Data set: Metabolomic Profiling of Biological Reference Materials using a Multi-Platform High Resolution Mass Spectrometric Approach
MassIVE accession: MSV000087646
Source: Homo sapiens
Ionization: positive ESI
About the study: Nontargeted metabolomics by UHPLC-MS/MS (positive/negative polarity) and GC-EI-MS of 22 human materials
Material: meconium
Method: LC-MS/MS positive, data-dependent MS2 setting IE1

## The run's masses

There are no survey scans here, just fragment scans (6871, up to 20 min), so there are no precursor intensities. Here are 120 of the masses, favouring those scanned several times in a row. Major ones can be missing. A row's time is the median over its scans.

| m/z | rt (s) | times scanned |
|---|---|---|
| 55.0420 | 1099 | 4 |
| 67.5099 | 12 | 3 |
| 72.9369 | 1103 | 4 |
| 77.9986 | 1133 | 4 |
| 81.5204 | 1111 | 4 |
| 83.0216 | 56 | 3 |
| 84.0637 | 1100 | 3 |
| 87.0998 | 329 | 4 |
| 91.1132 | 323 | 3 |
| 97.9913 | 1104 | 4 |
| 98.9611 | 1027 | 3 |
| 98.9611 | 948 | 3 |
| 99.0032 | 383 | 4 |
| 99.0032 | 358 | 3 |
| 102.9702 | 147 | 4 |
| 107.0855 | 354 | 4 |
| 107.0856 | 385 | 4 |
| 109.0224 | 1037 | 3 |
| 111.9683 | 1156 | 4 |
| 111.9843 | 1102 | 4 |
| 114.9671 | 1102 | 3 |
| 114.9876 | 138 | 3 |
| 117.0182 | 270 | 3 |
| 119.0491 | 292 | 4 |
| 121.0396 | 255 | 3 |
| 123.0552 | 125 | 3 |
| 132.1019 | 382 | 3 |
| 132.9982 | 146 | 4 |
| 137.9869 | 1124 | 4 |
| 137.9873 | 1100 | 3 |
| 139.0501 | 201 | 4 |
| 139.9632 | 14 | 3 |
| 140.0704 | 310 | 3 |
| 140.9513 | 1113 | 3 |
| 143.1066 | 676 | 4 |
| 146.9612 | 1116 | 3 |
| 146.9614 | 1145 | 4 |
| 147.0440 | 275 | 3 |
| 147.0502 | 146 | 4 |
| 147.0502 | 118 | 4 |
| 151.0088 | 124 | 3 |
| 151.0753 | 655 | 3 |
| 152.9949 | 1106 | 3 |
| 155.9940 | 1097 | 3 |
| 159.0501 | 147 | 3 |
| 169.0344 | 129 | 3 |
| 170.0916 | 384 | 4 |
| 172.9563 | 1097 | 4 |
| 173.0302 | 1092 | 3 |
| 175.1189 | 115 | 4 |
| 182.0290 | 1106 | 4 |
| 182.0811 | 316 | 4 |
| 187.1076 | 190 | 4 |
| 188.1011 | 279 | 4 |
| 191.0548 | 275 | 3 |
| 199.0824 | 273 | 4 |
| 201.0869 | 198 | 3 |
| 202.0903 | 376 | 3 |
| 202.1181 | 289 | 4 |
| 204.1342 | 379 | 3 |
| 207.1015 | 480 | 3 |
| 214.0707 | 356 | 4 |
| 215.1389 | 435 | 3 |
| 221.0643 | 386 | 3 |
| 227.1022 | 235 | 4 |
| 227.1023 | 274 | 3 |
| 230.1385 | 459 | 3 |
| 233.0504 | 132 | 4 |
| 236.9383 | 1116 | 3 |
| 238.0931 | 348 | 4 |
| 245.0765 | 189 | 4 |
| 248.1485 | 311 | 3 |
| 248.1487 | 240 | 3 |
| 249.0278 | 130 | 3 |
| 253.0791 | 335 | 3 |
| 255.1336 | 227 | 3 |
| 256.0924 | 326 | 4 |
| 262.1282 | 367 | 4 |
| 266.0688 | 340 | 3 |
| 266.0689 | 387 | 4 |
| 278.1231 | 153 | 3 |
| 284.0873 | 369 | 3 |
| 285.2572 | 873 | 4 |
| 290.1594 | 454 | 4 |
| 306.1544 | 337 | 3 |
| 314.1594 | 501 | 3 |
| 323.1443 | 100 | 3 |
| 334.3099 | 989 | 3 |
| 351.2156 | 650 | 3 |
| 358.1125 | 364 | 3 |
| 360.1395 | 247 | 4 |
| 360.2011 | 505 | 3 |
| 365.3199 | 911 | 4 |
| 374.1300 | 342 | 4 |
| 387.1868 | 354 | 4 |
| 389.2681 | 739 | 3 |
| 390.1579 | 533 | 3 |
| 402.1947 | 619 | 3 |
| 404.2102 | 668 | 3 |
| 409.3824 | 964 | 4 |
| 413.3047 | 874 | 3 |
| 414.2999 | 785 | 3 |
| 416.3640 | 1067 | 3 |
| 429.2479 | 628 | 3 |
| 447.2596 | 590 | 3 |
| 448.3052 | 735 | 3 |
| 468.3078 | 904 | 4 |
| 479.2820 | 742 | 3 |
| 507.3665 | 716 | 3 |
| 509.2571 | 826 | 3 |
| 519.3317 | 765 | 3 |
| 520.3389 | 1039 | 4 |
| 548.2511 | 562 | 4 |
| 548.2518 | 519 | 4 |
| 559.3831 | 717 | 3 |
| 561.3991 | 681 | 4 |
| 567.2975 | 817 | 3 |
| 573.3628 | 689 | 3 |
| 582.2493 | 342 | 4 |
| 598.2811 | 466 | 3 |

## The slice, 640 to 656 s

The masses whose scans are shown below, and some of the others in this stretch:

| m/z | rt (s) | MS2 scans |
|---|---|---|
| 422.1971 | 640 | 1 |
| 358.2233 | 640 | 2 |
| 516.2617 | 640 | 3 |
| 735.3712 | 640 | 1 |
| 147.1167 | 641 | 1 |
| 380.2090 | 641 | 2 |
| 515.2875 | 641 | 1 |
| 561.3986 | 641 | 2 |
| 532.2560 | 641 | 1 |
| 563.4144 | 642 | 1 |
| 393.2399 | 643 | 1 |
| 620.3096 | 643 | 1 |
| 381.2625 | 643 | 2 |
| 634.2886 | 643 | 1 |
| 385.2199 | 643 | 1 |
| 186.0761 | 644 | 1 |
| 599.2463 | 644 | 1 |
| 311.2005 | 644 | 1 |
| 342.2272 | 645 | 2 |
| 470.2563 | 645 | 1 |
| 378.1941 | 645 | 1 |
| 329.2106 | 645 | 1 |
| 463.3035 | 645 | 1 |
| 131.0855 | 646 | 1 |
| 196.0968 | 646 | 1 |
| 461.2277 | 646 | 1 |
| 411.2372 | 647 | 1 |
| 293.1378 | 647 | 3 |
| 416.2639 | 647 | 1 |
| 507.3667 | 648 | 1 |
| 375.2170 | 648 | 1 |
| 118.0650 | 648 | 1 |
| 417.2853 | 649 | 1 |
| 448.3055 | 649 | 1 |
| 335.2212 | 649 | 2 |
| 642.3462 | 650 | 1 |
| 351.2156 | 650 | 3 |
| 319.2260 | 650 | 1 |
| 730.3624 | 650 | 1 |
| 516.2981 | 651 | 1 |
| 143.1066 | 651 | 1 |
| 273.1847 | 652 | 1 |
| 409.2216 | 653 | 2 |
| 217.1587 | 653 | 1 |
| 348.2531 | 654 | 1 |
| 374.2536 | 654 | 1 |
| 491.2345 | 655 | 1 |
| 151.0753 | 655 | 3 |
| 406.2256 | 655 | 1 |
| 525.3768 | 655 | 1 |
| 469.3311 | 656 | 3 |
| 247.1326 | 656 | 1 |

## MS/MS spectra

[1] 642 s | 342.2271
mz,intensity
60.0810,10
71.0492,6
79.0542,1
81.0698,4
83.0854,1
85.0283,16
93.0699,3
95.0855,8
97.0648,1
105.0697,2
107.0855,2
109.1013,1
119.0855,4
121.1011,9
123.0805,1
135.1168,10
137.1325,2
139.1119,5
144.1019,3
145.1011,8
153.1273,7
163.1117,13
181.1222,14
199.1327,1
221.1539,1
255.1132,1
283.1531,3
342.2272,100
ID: CAR 11:2;O, C18H31NO5, [M+H]+; acylcarnitine by its class-specific fragments.
Annotated peaks:
- 342.2272: C18H32NO5+ (precursor)
- 283.1531: C15H23O5+ (loss of C3H9N)
- 221.1539: C14H21O2+
- 199.1327: C11H19O3+
- 181.1222: C11H17O2+
- 163.1117: C11H15O+
- 153.1273: C10H17O+
- 145.1011: C11H13+
- 144.1019: C7H14NO2+
- 139.1119: C9H15O+
- 137.1325: C10H17+
- 135.1168: C10H15+
- 123.0805: C8H11O+
- 121.1011: C9H13+
- 119.0855: C9H11+
- 109.1013: C8H13+
- 107.0855: C8H11+
- 105.0697: C8H9+
- 97.0648: C6H9O+
- 95.0855: C7H11+
- 93.0699: C7H9+
- 85.0283: C4H5O2+
- 83.0854: C6H11+
- 81.0698: C6H9+
- 79.0542: C6H7+
- 71.0492: C4H7O+
- 60.0810: C3H10N+

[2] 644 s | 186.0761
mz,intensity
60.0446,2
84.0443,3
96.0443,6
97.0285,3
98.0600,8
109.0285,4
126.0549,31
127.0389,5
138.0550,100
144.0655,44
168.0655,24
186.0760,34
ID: Composition C8H12NO4+; not identified further. Class: Organooxygen compounds. May be an in-source fragment.
Annotated peaks:
- 186.0760: C8H12NO4+ (precursor)
- 168.0655: C8H10NO3+ (loss of H2O)
- 144.0655: C6H10NO3+ (loss of C2H2O)
- 138.0550: C7H8NO2+ (loss of CH4O2)
- 127.0389: C6H7O3+ (loss of C2H5NO)
- 126.0549: C6H8NO2+ (loss of C2H4O2)
- 98.0600: C5H8NO+ (loss of C3H4O3)
- 96.0443: C5H6NO+ (loss of C3H6O3)

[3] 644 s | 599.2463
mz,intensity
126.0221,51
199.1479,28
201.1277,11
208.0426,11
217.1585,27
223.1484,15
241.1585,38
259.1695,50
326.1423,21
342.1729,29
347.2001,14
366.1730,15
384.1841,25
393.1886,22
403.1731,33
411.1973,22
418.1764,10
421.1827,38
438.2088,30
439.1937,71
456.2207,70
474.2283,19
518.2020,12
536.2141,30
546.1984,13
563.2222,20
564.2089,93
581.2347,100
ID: Losses from the precursor: H2O to 581.2347, H2O + NH3 to 564.2089.

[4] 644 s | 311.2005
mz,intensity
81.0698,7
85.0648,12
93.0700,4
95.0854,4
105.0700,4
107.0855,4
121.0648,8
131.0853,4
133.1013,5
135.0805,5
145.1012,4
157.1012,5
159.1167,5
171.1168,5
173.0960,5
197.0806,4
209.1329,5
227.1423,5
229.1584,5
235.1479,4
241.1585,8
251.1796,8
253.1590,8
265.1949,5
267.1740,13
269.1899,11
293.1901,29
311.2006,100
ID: Composition C21H27O2+; not identified further.
Annotated peaks:
- 311.2006: C21H27O2+ (precursor)
- 293.1901: C21H25O+ (loss of H2O)
- 269.1899: C19H25O+ (loss of C2H2O)
- 267.1740: C19H23O+ (loss of C2H4O)
- 265.1949: C20H25+ (loss of CH2O2)
- 253.1590: C18H21O+ (loss of C3H6O)
- 251.1796: C19H23+ (loss of C2H4O2)
- 241.1585: C17H21O+ (loss of C4H6O)
- 235.1479: C18H19+ (loss of C3H8O2)
- 229.1584: C16H21O+ (loss of C5H6O)
- 227.1423: C16H19O+ (loss of C5H8O)
- 209.1329: C16H17+
- 173.0960: C12H13O+
- 171.1168: C13H15+
- 159.1167: C12H15+
- 157.1012: C12H13+
- 145.1012: C11H13+
- 135.0805: C9H11O+
- 133.1013: C10H13+
- 131.0853: C10H11+
- 121.0648: C8H9O+
- 107.0855: C8H11+
- 105.0700: C8H9+
- 95.0854: C7H11+
- 93.0700: C7H9+
- 85.0648: C5H9O+
- 81.0698: C6H9+

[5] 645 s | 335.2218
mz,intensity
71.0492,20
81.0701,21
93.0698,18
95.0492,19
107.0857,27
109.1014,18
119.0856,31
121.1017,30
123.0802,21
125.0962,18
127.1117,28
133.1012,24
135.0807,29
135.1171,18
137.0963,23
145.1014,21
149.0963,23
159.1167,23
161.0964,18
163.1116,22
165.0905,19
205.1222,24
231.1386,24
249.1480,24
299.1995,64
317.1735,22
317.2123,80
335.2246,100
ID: Losses from the precursor: H2O to 317.2123. Low-mass fragments fit 163.1116 C11H15O+, 159.1167 C12H15+, 149.0963 C10H13O+, 145.1014 C11H13+, 137.0963 C9H13O+, 135.1171 C10H15+, 135.0807 C9H11O+, 133.1012 C10H13+, 127.1117 C8H15O+, 125.0962 C8H13O+, 123.0802 C8H11O+, 121.1017 C9H13+, 119.0856 C9H11+, 109.1014 C8H13+, 107.0857 C8H11+, 95.0492 C6H7O+, 93.0698 C7H9+, 81.0701 C6H9+, 71.0492 C4H7O+.

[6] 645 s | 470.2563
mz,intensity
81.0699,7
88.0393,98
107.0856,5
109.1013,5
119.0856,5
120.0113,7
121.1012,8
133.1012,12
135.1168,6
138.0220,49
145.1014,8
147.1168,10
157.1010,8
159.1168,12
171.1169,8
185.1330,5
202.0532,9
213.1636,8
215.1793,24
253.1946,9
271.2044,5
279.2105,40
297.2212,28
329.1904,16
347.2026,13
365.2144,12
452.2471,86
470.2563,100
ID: Tentative composition C24H40NO6S+.
Annotated peaks:
- 470.2563: C24H40NO6S+ (precursor)
- 452.2471: C24H38NO5S+ (loss of H2O)
- 365.2144: C21H33O3S+
- 347.2026: C21H31O2S+
- 297.2212: C21H29O+
- 279.2105: C21H27+
- 253.1946: C19H25+
- 215.1793: C16H23+
- 213.1636: C16H21+
- 202.0532: C8H12NO3S+
- 185.1330: C14H17+
- 171.1169: C13H15+
- 159.1168: C12H15+
- 157.1010: C12H13+
- 147.1168: C11H15+
- 145.1014: C11H13+
- 138.0220: C3H8NO3S+
- 135.1168: C10H15+
- 133.1012: C10H13+
- 121.1012: C9H13+
- 120.0113: C3H6NO2S+
- 119.0856: C9H11+
- 109.1013: C8H13+
- 107.0856: C8H11+
- 88.0393: C3H6NO2+
- 81.0699: C6H9+

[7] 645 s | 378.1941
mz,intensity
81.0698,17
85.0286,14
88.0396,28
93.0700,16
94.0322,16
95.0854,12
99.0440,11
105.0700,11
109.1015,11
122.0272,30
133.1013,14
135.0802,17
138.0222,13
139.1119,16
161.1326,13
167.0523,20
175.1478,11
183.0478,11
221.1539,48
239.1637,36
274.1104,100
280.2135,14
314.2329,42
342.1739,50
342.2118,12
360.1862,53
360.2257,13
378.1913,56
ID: Losses from the precursor: 2 H2O to 342.1739. Low-mass fragments fit 161.1326 C12H17+, 139.1119 C9H15O+, 135.0802 C9H11O+, 133.1013 C10H13+, 109.1015 C8H13+, 105.0700 C8H9+, 99.0440 C5H7O2+, 95.0854 C7H11+, 93.0700 C7H9+, 88.0396 C3H6NO2+, 85.0286 C4H5O2+, 81.0698 C6H9+.

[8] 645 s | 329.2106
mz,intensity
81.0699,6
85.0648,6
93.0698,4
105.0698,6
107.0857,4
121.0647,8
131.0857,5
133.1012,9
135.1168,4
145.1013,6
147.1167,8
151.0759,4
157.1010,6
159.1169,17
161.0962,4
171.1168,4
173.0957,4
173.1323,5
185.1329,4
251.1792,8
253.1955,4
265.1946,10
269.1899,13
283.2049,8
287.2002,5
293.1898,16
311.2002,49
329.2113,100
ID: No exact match. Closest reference: medrysone, CC(=O)C1CCC2C3CC(C)=C4CC(=O)CCC4(C)C3C(O)CC12C ([M+H]+ 345.2424), shifted by -16.0313 (-CH4). 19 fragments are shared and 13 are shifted. So [M+H]+ of C21H28O3. Treat the relationship as a lead only.
Annotated peaks:
- 329.2113: C21H29O3+ (precursor)
- 311.2002: C21H27O2+ (loss of H2O)
- 293.1898: C21H25O+ (loss of 2 H2O)
- 283.2049: C20H27O+ (loss of CH2O2)
- 269.1899: C19H25O+ (loss of C2H4O2)
- 251.1792: C19H23+ (loss of C2H6O3)
- 185.1329: C14H17+
- 173.1323: C13H17+
- 173.0957: C12H13O+
- 171.1168: C13H15+
- 161.0962: C11H13O+
- 159.1169: C12H15+
- 157.1010: C12H13+
- 147.1167: C11H15+
- 145.1013: C11H13+
- 135.1168: C10H15+
- 133.1012: C10H13+
- 131.0857: C10H11+
- 121.0647: C8H9O+
- 107.0857: C8H11+
- 105.0698: C8H9+
- 93.0698: C7H9+
- 85.0648: C5H9O+
- 81.0699: C6H9+

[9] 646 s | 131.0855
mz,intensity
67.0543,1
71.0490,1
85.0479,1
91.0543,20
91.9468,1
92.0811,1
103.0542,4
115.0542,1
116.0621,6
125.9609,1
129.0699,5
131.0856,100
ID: Composition C10H11+; not identified further.
Annotated peaks:
- 131.0856: C10H11+ (precursor)
- 116.0621: C9H8+•
- 115.0542: C9H7+ (loss of CH4)
- 103.0542: C8H7+ (loss of C2H4)
- 91.0543: C7H7+ (loss of C3H4)

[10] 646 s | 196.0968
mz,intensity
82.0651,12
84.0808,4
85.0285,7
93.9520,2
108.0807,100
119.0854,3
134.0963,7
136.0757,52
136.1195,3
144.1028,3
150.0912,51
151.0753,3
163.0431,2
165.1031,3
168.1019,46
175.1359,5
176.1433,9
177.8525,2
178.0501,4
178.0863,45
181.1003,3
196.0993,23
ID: Likely formula C10H13NO3 ([M+H]+, ion C10H14NO3+).
Possible structures for C10H13NO3 [M+H]+ (probability):
- 3-(5-formyl-2,4-dimethyl-1H-pyrrol-3-yl)propanoic acid, Cc1[nH]c(C=O)c(C)c1CCC(=O)O (27%)
- 4-(2-formyl-4-methyl-1H-pyrrol-3-yl)butanoic acid, Cc1c[nH]c(C=O)c1CCCC(=O)O (5%)
- 3-(2-formyl-4,5-dimethyl-1H-pyrrol-3-yl)propanoic acid, Cc1[nH]c(C=O)c(CCC(=O)O)c1C (4%)
- 3-(4-ethyl-5-formyl-1H-pyrrol-3-yl)propanoic acid, CCc1c(CCC(=O)O)c[nH]c1C=O (4%)
- 3-(4-formyl-3,5-dimethyl-1H-pyrrol-2-yl)propanoic acid, Cc1[nH]c(CCC(=O)O)c(C)c1C=O (4%)
- something else (56%)
Annotated peaks:
- 178.0863: C10H12NO2+ (loss of H2O)
- 168.1019: C9H14NO2+ (loss of CO)
- 150.0912: C9H12NO+ (loss of CH2O2)
- 136.0757: C8H10NO+ (loss of C2H4O2)
- 134.0963: C9H12N+ (loss of CH2O3)
- 108.0807: C7H10N+ (loss of C3H4O3)
- 85.0285: C4H5O2+
- 84.0808: C5H10N+
- 82.0651: C5H8N+

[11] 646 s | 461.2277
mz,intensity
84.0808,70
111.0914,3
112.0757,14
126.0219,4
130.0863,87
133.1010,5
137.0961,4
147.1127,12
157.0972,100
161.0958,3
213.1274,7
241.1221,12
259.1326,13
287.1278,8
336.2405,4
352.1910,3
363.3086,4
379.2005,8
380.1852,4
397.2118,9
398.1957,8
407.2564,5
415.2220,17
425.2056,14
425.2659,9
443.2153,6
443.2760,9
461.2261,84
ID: Likely formula C24H32N2O7 ([M+H]+, ion C24H33N2O7+).
Annotated peaks:
- 461.2261: C24H33N2O7+ (precursor)
- 425.2056: C24H29N2O5+ (loss of 2 H2O)
- 415.2220: C23H31N2O5+ (loss of CH2O2)
- 398.1957: C23H28NO5+ (loss of CH5NO2)
- 397.2118: C23H29N2O4+ (loss of CH2O2 + H2O)
- 379.2005: C23H27N2O3+
- 287.1278: C17H19O4+
- 259.1326: C16H19O3+
- 241.1221: C16H17O2+
- 213.1274: C15H17O+
- 157.0972: C7H13N2O2+
- 147.1127: C6H15N2O2+
- 133.1010: C10H13+
- 130.0863: C6H12NO2+
- 112.0757: C6H10NO+
- 84.0808: C5H10N+

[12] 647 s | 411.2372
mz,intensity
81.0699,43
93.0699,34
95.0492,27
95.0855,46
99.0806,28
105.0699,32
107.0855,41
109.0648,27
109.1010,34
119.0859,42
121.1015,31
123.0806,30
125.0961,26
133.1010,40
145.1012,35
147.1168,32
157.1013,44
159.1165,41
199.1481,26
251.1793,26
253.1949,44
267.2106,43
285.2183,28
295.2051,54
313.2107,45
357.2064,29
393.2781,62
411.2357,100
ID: Tentative composition C22H35O7+.
Annotated peaks:
- 411.2357: C22H35O7+ (precursor)
- 357.2064: C22H29O4+ (loss of 3 H2O)
- 295.2051: C21H27O+
- 267.2106: C20H27+
- 253.1949: C19H25+
- 251.1793: C19H23+
- 199.1481: C15H19+
- 159.1165: C12H15+
- 157.1013: C12H13+
- 147.1168: C11H15+
- 145.1012: C11H13+
- 133.1010: C10H13+
- 125.0961: C8H13O+
- 123.0806: C8H11O+
- 121.1015: C9H13+
- 119.0859: C9H11+
- 109.1010: C8H13+
- 109.0648: C7H9O+
- 107.0855: C8H11+
- 105.0699: C8H9+
- 99.0806: C6H11O+
- 95.0855: C7H11+
- 95.0492: C6H7O+
- 93.0699: C7H9+
- 81.0699: C6H9+

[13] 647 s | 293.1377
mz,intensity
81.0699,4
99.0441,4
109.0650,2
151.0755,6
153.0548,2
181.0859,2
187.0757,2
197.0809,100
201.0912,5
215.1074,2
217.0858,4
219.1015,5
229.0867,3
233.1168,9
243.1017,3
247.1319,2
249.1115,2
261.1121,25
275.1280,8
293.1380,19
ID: Composition C16H21O5+; not identified further.
Possible structures for C16H22O6 [M+H-H2O]+ (probability):
- COc1c(O)c(C)c(CC=C(C)CCC(=O)O)c(O)c1OC (28%)
- COc1c(O)c(C)c2c(c1OC)OC(C)(CCC(=O)O)CC2 (10%)
- something else (62%)
Annotated peaks:
- 293.1380: C16H21O5+ (precursor)
- 275.1280: C16H19O4+ (loss of H2O)
- 261.1121: C15H17O4+ (loss of CH4O)
- 233.1168: C14H17O3+ (loss of C2H4O2)
- 219.1015: C13H15O3+ (loss of C3H6O2)
- 201.0912: C13H13O2+ (loss of C3H8O3)
- 197.0809: C10H13O4+ (loss of C6H8O)
- 151.0755: C9H11O2+

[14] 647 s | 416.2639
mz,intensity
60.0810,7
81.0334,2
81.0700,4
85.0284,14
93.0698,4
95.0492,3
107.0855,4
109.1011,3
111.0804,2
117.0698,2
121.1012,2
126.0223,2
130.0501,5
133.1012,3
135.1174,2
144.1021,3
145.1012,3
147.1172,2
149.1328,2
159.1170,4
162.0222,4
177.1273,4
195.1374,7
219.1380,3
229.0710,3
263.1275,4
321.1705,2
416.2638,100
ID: Likely formula C21H37NO7 ([M+H]+, ion C21H38NO7+). Class: Fatty Acyls.
Annotated peaks:
- 416.2638: C21H38NO7+ (precursor)
- 321.1705: C18H25O5+
- 229.0710: C10H13O6+
- 219.1380: C14H19O2+
- 195.1374: C12H19O2+
- 177.1273: C12H17O+
- 159.1170: C12H15+
- 149.1328: C11H17+
- 147.1172: C11H15+
- 145.1012: C11H13+
- 144.1021: C7H14NO2+
- 135.1174: C10H15+
- 133.1012: C10H13+
- 130.0501: C5H8NO3+
- 121.1012: C9H13+
- 117.0698: C9H9+
- 111.0804: C7H11O+
- 109.1011: C8H13+
- 107.0855: C8H11+
- 95.0492: C6H7O+
- 93.0698: C7H9+
- 85.0284: C4H5O2+
- 81.0700: C6H9+
- 81.0334: C5H5O+
- 60.0810: C3H10N+

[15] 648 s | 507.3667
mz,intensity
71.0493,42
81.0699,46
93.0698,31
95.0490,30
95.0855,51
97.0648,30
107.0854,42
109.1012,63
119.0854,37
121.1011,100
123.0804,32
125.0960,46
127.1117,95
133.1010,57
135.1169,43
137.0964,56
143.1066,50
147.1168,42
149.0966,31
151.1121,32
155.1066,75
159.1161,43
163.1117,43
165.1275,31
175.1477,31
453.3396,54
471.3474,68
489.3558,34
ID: Composition C30H51O6+; not identified further.
Annotated peaks:
- 489.3558: C30H49O5+ (loss of H2O)
- 471.3474: C30H47O4+ (loss of 2 H2O)
- 175.1477: C13H19+
- 165.1275: C11H17O+
- 163.1117: C11H15O+
- 159.1161: C12H15+
- 155.1066: C9H15O2+
- 151.1121: C10H15O+
- 149.0966: C10H13O+
- 147.1168: C11H15+
- 143.1066: C8H15O2+
- 137.0964: C9H13O+
- 135.1169: C10H15+
- 133.1010: C10H13+
- 127.1117: C8H15O+
- 125.0960: C8H13O+
- 123.0804: C8H11O+
- 121.1011: C9H13+
- 119.0854: C9H11+
- 109.1012: C8H13+
- 107.0854: C8H11+
- 97.0648: C6H9O+
- 95.0855: C7H11+
- 95.0490: C6H7O+
- 93.0698: C7H9+
- 81.0699: C6H9+
- 71.0493: C4H7O+

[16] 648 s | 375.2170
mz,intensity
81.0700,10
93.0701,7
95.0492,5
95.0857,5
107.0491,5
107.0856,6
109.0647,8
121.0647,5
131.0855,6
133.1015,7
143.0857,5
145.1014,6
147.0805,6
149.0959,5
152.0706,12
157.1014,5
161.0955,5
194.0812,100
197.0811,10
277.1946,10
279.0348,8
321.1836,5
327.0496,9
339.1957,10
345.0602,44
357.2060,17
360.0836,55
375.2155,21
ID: Losses from the precursor: H2O to 357.2060, 2 H2O to 339.1957. Low-mass fragments fit 157.1014 C12H13+, 152.0706 C8H10NO2+, 149.0959 C10H13O+, 145.1014 C11H13+, 133.1015 C10H13+, 131.0855 C10H11+, 109.0647 C7H9O+, 107.0856 C8H11+, 95.0857 C7H11+, 93.0701 C7H9+, 81.0700 C6H9+.

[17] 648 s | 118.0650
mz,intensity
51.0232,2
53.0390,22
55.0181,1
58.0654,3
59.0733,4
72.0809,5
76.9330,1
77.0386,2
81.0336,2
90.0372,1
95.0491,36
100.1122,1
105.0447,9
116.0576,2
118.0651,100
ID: Composition C8H8N+; not identified further.

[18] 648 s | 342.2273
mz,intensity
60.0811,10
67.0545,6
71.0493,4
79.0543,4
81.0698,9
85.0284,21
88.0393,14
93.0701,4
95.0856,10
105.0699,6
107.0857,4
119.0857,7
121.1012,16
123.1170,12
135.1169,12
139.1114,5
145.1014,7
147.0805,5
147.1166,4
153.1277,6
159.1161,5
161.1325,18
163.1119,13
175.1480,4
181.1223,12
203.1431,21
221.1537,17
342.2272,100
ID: Fragments are those of a acylcarnitine. Mass fits CAR 11:2;O, C18H31NO5, as [M+H]+.
Annotated peaks:
- 342.2272: C18H32NO5+ (precursor)
- 221.1537: C14H21O2+
- 181.1223: C11H17O2+
- 175.1480: C13H19+
- 163.1119: C11H15O+
- 161.1325: C12H17+
- 159.1161: C12H15+
- 153.1277: C10H17O+
- 147.1166: C11H15+
- 147.0805: C10H11O+
- 145.1014: C11H13+
- 139.1114: C9H15O+
- 135.1169: C10H15+
- 123.1170: C9H15+
- 121.1012: C9H13+
- 119.0857: C9H11+
- 107.0857: C8H11+
- 105.0699: C8H9+
- 95.0856: C7H11+
- 93.0701: C7H9+
- 88.0393: C3H6NO2+
- 85.0284: C4H5O2+
- 81.0698: C6H9+
- 79.0543: C6H7+
- 71.0493: C4H7O+
- 67.0545: C5H7+
- 60.0811: C3H10N+

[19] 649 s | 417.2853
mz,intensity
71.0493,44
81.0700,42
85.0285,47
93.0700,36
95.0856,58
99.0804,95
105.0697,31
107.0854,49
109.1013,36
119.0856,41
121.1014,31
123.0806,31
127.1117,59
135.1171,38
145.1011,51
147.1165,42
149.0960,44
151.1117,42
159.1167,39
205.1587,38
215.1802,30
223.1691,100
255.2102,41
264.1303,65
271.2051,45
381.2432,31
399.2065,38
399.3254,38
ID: Low-mass fragments fit 159.1167 C12H15+, 151.1117 C10H15O+, 149.0960 C10H13O+, 147.1165 C11H15+, 145.1011 C11H13+, 135.1171 C10H15+, 127.1117 C8H15O+, 123.0806 C8H11O+, 121.1014 C9H13+, 119.0856 C9H11+, 109.1013 C8H13+, 107.0854 C8H11+, 105.0697 C8H9+, 99.0804 C6H11O+, 95.0856 C7H11+, 93.0700 C7H9+, 85.0285 C4H5O2+, 81.0700 C6H9+, 71.0493 C4H7O+.

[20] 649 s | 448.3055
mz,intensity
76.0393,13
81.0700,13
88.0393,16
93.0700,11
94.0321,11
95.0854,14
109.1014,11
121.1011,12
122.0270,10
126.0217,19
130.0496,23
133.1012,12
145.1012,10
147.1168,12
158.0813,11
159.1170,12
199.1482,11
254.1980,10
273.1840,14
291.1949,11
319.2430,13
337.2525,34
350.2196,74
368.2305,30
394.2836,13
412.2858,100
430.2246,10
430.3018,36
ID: Composition C26H42NO5+; not identified further. Class: Steroids and steroid derivatives.
Annotated peaks:
- 412.2858: C26H38NO3+ (loss of 2 H2O)
- 337.2525: C24H33O+
- 319.2430: C24H31+
- 291.1949: C18H27O3+
- 273.1840: C18H25O2+
- 199.1482: C15H19+
- 159.1170: C12H15+
- 158.0813: C7H12NO3+
- 147.1168: C11H15+
- 145.1012: C11H13+
- 133.1012: C10H13+
- 130.0496: C5H8NO3+
- 121.1011: C9H13+
- 109.1014: C8H13+
- 95.0854: C7H11+
- 93.0700: C7H9+
- 88.0393: C3H6NO2+
- 81.0700: C6H9+
- 76.0393: C2H6NO2+

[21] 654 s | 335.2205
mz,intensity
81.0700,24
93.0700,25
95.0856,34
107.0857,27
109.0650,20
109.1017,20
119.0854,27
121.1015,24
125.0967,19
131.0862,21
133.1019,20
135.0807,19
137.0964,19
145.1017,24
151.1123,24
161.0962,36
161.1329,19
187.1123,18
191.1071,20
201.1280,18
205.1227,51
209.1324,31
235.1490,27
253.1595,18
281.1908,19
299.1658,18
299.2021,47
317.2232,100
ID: Composition C20H31O4+; not identified further. A better scan would help confirm this.
Annotated peaks:
- 281.1908: C20H25O+ (loss of 3 H2O)
- 253.1595: C18H21O+
- 235.1490: C18H19+
- 205.1227: C13H17O2+
- 201.1280: C14H17O+
- 191.1071: C12H15O2+
- 187.1123: C13H15O+
- 161.1329: C12H17+
- 161.0962: C11H13O+
- 151.1123: C10H15O+
- 145.1017: C11H13+
- 137.0964: C9H13O+
- 135.0807: C9H11O+
- 133.1019: C10H13+
- 131.0862: C10H11+
- 125.0967: C8H13O+
- 121.1015: C9H13+
- 119.0854: C9H11+
- 109.1017: C8H13+
- 109.0650: C7H9O+
- 107.0857: C8H11+
- 95.0856: C7H11+
- 93.0700: C7H9+
- 81.0700: C6H9+

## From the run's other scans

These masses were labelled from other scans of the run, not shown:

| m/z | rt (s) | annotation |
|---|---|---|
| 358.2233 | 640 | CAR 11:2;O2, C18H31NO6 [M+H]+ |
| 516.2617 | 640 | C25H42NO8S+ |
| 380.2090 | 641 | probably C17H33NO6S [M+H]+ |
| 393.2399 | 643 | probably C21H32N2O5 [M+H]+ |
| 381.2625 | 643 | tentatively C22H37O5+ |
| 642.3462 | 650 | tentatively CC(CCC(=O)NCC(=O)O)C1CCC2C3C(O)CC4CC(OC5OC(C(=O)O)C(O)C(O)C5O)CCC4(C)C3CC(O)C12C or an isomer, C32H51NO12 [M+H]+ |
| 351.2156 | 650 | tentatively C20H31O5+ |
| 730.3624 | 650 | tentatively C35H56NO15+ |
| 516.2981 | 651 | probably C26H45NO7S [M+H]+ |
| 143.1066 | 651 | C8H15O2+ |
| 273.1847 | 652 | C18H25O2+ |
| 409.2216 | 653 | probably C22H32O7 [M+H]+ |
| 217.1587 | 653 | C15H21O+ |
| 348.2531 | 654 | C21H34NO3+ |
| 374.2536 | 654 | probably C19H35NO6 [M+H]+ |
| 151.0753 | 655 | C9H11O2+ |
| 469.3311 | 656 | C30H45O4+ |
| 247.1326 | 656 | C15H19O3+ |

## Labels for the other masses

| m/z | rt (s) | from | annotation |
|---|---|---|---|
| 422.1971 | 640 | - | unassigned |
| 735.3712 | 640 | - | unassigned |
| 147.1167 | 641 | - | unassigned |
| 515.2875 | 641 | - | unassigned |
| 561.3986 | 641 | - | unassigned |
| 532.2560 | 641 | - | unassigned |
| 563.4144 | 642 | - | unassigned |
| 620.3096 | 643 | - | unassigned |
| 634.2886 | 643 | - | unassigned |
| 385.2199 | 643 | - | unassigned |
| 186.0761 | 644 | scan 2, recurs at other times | C8H12NO4+ (perhaps background, or a peak's tail) |
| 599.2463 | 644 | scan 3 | unassigned |
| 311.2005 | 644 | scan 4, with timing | probably [M+H-H2O]+ of the molecule that gives 329.2106 (C21H28O3) |
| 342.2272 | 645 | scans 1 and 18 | CAR 11:2;O, C18H31NO5 [M+H]+ |
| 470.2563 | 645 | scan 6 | tentatively C24H40NO6S+ |
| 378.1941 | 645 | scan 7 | unassigned |
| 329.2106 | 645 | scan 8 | probably C21H28O3 [M+H]+ |
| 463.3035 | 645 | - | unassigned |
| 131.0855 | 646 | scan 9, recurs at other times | C10H11+ (perhaps background, or a peak's tail) |
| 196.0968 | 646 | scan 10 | probably C10H13NO3 [M+H]+ |
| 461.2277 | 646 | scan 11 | probably C24H32N2O7 [M+H]+ |
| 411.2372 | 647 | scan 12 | tentatively C22H35O7+ |
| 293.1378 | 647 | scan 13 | C16H21O5+ |
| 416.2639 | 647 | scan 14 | probably C21H37NO7 [M+H]+ |
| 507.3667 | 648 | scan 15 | C30H51O6+ |
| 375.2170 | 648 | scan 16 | unassigned |
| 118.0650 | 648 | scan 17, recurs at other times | probably C8H8N+ (perhaps background, or a peak's tail) |
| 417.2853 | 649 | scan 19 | unassigned |
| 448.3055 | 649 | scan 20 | C26H42NO5+ |
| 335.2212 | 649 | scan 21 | probably C20H31O4+ |
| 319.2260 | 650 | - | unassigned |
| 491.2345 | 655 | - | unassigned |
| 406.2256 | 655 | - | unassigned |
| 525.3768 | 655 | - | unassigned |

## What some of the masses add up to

- At 645 s, 2 masses probably come from one molecule, C21H28O3: 329.2106 [M+H]+ and 311.2005 [M+H-H2O]+.